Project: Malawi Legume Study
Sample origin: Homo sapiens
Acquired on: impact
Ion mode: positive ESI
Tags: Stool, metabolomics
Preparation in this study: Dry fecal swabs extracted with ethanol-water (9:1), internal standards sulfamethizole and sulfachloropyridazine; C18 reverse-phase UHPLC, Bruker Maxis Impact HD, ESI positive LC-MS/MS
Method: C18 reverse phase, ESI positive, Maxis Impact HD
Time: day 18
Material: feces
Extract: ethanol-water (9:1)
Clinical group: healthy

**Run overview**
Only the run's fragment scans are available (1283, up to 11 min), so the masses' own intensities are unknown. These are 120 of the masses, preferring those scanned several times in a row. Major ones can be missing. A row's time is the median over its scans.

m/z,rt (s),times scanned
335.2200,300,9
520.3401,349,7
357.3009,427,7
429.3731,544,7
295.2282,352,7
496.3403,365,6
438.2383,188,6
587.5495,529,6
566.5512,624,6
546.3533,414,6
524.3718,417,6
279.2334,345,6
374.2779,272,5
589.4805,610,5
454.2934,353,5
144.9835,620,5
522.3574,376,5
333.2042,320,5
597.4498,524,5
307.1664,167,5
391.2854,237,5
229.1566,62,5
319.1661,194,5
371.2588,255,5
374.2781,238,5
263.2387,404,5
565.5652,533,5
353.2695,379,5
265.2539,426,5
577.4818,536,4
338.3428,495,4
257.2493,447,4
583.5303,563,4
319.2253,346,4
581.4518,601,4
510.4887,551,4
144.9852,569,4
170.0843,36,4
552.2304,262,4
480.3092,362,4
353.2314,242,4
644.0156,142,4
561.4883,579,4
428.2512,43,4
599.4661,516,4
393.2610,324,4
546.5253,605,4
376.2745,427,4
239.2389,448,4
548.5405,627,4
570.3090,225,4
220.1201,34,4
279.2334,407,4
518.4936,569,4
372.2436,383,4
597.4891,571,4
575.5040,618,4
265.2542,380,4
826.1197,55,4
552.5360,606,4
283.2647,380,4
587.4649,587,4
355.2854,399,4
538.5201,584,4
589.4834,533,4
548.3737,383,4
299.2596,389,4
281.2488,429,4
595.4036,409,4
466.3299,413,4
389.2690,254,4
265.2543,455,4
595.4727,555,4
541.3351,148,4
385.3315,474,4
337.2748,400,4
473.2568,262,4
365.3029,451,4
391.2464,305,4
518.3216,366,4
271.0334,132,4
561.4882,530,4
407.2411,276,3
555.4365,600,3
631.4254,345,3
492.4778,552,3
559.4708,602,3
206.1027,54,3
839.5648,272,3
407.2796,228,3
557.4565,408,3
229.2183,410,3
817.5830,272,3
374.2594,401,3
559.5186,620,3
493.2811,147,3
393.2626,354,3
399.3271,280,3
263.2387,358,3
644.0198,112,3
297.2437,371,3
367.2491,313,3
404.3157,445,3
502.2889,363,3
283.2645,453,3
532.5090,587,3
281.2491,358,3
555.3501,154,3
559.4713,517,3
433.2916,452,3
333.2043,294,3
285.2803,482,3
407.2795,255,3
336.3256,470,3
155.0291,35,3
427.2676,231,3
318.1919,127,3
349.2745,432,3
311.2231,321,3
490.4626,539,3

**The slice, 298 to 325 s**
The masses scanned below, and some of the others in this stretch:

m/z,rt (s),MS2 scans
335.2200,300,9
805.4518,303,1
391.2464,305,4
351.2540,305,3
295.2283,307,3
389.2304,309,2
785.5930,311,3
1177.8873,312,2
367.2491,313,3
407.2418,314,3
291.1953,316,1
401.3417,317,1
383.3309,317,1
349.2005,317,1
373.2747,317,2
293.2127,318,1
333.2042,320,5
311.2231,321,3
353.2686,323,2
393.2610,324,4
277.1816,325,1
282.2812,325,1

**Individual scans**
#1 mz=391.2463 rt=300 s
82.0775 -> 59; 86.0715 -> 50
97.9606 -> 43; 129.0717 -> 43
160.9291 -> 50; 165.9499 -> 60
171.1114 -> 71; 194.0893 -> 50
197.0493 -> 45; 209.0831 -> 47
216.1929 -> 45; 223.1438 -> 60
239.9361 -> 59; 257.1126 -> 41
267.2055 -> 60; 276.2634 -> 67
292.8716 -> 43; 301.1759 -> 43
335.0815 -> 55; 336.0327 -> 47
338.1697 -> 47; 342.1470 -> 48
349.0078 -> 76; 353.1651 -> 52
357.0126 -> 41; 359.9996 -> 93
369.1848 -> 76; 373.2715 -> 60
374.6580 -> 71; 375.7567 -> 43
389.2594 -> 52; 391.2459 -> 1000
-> Best ion formula, uncertain: C21H36NaO5+. This ion alone may not settle the call.

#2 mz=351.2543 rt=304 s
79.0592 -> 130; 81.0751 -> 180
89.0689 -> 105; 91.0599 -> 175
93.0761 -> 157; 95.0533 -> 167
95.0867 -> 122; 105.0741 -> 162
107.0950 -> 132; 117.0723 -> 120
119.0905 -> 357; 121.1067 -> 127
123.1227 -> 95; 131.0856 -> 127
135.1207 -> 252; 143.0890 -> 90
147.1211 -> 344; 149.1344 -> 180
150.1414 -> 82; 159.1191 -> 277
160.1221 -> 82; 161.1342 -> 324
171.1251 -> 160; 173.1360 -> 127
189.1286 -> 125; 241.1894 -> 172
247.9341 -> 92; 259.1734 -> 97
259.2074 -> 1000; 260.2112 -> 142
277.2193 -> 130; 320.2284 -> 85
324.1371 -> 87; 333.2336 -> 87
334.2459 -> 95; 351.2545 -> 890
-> The ion is C21H35O4+. Much of the strong signal is not assigned to this ion.

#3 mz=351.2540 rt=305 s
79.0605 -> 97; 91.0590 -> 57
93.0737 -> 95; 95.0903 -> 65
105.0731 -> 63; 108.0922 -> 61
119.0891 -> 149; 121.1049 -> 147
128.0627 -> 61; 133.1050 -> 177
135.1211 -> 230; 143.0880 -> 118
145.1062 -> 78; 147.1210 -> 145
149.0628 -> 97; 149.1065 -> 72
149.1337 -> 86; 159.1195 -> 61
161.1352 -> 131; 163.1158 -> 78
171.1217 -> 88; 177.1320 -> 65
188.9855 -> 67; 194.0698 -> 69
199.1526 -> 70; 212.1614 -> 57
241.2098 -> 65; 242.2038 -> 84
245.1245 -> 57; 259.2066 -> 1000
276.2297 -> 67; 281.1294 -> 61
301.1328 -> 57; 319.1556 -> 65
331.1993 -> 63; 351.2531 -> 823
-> A weak lead: MG 18:4, C21H34O4, [M+H]+.

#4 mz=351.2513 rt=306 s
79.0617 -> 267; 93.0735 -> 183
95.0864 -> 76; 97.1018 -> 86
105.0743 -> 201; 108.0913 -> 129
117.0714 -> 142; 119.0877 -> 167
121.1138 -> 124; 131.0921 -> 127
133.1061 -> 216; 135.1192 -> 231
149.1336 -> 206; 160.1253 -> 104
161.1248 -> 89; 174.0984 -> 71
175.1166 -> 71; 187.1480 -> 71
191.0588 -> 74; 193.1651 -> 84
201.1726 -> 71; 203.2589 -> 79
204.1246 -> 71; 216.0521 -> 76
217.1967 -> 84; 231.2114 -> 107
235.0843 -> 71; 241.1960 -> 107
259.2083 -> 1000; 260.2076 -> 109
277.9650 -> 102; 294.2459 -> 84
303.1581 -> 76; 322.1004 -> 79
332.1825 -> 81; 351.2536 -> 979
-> The ion is C21H35O4+. This scan alone may not settle the call. Much of the strong signal is not assigned to this ion.

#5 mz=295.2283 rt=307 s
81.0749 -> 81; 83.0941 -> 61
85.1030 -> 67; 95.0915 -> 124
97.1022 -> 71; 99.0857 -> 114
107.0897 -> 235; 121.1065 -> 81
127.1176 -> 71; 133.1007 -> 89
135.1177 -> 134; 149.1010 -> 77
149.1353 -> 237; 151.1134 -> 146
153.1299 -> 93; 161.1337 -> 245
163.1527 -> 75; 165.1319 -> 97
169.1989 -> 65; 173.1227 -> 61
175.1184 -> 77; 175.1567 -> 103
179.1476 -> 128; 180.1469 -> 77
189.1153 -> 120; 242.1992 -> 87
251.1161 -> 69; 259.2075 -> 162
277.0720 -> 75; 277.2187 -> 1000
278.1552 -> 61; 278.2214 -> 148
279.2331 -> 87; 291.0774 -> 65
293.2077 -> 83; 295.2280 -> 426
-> The ion is C18H31O3+.
Fragment ions:
m/z 97.1022 C7H13+
m/z 133.1007 C10H13+
m/z 135.1177 C10H15+
m/z 161.1337 C12H17+
m/z 259.2075 C18H27O+ (2 H2O lost)
m/z 277.2187 C18H29O2+ (H2O lost)
m/z 295.2280 precursor

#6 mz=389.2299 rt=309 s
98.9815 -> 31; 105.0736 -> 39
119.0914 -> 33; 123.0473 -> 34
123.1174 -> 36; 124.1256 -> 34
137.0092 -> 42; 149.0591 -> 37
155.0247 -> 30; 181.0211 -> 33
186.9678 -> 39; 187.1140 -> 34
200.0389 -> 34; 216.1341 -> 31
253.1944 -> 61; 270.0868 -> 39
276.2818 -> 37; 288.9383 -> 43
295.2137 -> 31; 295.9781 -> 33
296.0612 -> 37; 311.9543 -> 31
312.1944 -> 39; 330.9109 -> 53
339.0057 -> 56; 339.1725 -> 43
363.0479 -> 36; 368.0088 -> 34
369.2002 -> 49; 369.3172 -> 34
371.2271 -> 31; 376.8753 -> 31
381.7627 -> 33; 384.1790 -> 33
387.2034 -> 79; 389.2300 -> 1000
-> Best ion formula, uncertain: C21H34NaO5+. This ion alone may not settle the call.

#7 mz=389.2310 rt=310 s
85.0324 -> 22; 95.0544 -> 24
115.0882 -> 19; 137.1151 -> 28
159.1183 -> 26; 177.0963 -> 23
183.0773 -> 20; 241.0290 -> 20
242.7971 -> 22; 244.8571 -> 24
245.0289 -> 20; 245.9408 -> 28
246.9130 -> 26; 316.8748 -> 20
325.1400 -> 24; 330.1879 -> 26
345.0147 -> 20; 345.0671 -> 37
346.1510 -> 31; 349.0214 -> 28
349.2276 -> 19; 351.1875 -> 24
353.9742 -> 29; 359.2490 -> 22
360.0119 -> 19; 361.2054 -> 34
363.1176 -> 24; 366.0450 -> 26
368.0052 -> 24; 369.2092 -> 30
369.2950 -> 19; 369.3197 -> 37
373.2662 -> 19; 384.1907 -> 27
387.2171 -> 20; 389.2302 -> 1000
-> Best ion formula, uncertain: C21H34NaO5+. This ion alone may not settle the call.

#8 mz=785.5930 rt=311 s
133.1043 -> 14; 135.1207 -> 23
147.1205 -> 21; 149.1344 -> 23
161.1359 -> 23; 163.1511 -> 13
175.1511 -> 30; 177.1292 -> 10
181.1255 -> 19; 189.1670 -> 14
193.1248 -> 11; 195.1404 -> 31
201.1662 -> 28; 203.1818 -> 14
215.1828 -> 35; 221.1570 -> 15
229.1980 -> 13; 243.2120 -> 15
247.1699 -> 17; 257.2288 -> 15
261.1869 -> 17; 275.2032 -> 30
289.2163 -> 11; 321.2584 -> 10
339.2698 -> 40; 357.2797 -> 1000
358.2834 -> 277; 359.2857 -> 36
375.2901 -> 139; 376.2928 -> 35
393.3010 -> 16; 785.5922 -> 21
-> The ion is C48H81O8+. This scan alone may not settle the call.
Fragment ions:
m/z 357.2797 C24H37O2+
m/z 375.2901 C24H39O3+
m/z 785.5922 precursor

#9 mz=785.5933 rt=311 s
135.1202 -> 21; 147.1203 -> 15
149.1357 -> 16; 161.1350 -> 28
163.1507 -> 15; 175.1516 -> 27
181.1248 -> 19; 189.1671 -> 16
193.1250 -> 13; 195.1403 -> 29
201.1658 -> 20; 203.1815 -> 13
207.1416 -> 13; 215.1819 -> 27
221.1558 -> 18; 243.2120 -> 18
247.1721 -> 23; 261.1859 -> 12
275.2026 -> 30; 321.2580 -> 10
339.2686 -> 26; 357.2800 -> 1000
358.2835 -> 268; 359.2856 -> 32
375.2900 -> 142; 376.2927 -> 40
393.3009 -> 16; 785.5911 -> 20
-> The ion is C48H81O8+. This scan alone may not settle the call.
Fragment ions:
m/z 357.2800 C24H37O2+
m/z 375.2900 C24H39O3+
m/z 785.5911 precursor

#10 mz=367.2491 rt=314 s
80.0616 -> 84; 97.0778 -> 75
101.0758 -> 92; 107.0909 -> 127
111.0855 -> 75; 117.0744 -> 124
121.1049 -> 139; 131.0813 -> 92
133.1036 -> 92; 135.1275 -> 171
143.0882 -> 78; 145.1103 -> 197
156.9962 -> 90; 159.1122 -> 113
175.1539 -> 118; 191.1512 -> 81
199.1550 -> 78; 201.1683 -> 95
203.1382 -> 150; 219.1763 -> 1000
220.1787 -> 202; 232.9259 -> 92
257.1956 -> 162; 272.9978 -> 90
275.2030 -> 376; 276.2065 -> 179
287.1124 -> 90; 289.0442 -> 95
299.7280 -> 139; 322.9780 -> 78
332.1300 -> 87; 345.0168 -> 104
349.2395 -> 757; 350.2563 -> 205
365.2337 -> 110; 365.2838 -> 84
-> Best ion formula, uncertain: C21H35O5+.
Fragment ions:
m/z 219.1763 C15H23O+
m/z 275.2030 C18H27O2+ (C3H8O3 lost)
m/z 349.2395 C21H33O4+ (H2O lost)

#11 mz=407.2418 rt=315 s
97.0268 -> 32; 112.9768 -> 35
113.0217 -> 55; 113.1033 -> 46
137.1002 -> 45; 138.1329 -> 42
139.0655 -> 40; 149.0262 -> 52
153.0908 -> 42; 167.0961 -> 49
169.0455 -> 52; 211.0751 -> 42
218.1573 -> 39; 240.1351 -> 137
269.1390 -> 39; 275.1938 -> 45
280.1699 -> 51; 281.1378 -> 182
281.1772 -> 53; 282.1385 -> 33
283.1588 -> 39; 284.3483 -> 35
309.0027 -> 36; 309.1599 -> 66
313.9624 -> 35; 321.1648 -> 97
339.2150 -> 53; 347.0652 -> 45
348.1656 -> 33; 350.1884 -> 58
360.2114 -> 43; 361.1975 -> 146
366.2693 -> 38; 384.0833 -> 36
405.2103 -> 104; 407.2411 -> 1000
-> Mass differences fit C2H6O to 361.1975, C3H9N to 348.1656.

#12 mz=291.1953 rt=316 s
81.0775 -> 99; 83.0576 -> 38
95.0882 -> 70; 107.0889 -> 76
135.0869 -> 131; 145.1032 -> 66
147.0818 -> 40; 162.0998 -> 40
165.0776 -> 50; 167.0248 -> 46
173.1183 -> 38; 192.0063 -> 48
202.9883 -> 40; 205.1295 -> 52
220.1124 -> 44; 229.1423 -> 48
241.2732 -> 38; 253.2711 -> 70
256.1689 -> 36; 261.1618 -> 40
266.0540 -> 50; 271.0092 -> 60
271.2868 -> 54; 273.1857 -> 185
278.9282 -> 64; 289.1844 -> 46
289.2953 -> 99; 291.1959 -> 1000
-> Best ion formula, uncertain: C18H27O3+.

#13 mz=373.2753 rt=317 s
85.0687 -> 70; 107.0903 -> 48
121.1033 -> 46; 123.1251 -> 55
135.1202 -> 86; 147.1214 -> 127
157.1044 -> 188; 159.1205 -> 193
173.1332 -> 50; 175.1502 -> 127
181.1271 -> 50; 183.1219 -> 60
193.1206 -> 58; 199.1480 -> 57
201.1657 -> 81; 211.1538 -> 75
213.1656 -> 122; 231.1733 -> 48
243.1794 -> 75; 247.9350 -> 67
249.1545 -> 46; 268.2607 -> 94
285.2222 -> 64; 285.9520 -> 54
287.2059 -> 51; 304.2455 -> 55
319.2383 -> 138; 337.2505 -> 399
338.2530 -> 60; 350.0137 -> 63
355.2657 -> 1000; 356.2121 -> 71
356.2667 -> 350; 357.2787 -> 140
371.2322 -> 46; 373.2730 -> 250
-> The ion is C24H37O3+. Likely class: Steroids and steroid derivatives.
Fragment ions:
m/z 173.1332 C13H17+
m/z 199.1480 C15H19+
m/z 213.1656 C16H21+
m/z 231.1733 C16H23O+
m/z 285.2222 C20H29O+ (C4H8O2 lost)
m/z 337.2505 C24H33O+ (2 H2O lost)
m/z 355.2657 C24H35O2+ (H2O lost)
m/z 373.2730 precursor

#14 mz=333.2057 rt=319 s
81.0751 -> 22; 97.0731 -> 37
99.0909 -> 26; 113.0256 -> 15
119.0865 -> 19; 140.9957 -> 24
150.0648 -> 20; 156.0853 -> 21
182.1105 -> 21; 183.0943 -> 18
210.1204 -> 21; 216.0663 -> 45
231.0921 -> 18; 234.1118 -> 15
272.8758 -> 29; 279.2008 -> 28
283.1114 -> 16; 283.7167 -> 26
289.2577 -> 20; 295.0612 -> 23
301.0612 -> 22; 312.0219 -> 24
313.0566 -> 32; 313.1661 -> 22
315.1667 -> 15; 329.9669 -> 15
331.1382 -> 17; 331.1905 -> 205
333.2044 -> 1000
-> The ion is C18H30NaO4+. This ion alone may not settle the call.

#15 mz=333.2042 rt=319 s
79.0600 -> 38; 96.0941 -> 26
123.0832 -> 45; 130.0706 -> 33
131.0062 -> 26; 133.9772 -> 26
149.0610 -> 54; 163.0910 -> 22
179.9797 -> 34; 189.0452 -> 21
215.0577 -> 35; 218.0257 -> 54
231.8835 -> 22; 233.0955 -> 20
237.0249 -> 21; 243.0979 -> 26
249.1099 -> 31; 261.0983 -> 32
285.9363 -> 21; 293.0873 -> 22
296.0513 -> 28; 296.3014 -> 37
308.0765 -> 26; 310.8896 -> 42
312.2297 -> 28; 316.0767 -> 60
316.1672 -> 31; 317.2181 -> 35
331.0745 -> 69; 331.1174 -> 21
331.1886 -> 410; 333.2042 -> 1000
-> The ion is C18H30NaO4+. This ion alone may not settle the call.

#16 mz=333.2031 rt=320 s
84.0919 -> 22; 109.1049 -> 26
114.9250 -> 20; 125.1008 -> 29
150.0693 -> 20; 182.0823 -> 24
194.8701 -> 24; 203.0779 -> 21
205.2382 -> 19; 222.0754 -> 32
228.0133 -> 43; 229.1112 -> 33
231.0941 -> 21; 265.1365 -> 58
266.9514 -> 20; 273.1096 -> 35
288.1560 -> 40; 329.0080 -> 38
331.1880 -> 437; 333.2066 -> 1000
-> The ion is C18H30NaO4+. This ion alone may not settle the call.

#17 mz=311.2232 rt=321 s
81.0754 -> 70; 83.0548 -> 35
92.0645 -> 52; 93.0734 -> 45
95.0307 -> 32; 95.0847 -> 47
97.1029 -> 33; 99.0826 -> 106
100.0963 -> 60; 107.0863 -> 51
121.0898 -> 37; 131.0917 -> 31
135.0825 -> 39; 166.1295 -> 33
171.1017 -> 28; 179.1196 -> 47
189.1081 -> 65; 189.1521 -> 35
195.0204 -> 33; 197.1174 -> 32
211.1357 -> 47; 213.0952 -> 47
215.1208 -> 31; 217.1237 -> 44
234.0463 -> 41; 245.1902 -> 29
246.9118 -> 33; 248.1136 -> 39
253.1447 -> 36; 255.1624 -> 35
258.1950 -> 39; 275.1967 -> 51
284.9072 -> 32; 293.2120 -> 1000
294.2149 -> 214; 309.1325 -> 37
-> Ion C18H31O4+, likely [M+H]+ of C18H30O4; structure open.
Fragment ions:
m/z 95.0847 C7H11+
m/z 107.0863 C8H11+
m/z 293.2120 C18H29O3+ (H2O lost)

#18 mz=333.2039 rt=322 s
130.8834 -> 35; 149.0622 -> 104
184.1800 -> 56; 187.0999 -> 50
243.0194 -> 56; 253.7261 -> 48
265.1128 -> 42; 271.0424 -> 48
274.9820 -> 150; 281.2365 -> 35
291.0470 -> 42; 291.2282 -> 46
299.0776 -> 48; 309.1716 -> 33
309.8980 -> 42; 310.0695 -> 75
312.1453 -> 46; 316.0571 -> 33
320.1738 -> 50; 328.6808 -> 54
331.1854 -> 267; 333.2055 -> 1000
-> Elutes with scan 17, and together they fit one molecule, C18H30O4, as [M+H]+ there and [M+Na]+ here. That would make the ion C18H30NaO4+.

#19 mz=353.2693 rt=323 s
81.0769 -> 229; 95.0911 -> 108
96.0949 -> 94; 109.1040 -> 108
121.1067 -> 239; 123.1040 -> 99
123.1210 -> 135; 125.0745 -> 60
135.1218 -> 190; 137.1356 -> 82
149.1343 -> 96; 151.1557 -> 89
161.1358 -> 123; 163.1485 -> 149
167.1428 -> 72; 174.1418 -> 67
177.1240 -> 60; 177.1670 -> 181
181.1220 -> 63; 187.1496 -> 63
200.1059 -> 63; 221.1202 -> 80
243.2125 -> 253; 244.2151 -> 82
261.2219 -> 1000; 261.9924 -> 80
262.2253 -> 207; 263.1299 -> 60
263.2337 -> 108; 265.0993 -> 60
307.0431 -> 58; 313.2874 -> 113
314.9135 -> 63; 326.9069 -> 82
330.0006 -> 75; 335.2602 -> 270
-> A weak lead: MG 18:3, C21H36O4, [M+H]+.

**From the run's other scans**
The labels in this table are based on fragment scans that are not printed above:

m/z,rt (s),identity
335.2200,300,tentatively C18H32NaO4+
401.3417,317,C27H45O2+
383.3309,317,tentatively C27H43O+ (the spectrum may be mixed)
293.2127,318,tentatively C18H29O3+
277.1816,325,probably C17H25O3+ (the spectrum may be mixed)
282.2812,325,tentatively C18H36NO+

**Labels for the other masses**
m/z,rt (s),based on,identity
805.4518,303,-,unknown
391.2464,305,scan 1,tentatively C21H36NaO5+
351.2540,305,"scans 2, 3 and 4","tentatively MG 18:4, C21H34O4 [M+H]+"
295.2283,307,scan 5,C18H31O3+
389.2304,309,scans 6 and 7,tentatively C21H34NaO5+
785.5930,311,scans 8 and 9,probably C48H81O8+
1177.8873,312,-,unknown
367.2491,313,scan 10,tentatively C21H35O5+
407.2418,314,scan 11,unknown
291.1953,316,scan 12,tentatively C18H27O3+
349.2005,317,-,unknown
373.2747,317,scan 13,C24H37O3+
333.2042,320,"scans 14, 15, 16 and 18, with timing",probably [M+Na]+ of the molecule that gives 311.2231 (C18H30O4)
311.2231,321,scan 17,probably C18H30O4 [M+H]+
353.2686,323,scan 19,"tentatively MG 18:3, C21H36O4 [M+H]+"
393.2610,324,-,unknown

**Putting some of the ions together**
- At 321 s, 2 masses probably come from one molecule, C18H30O4: 311.2231 [M+H]+ and 333.2042 [M+Na]+.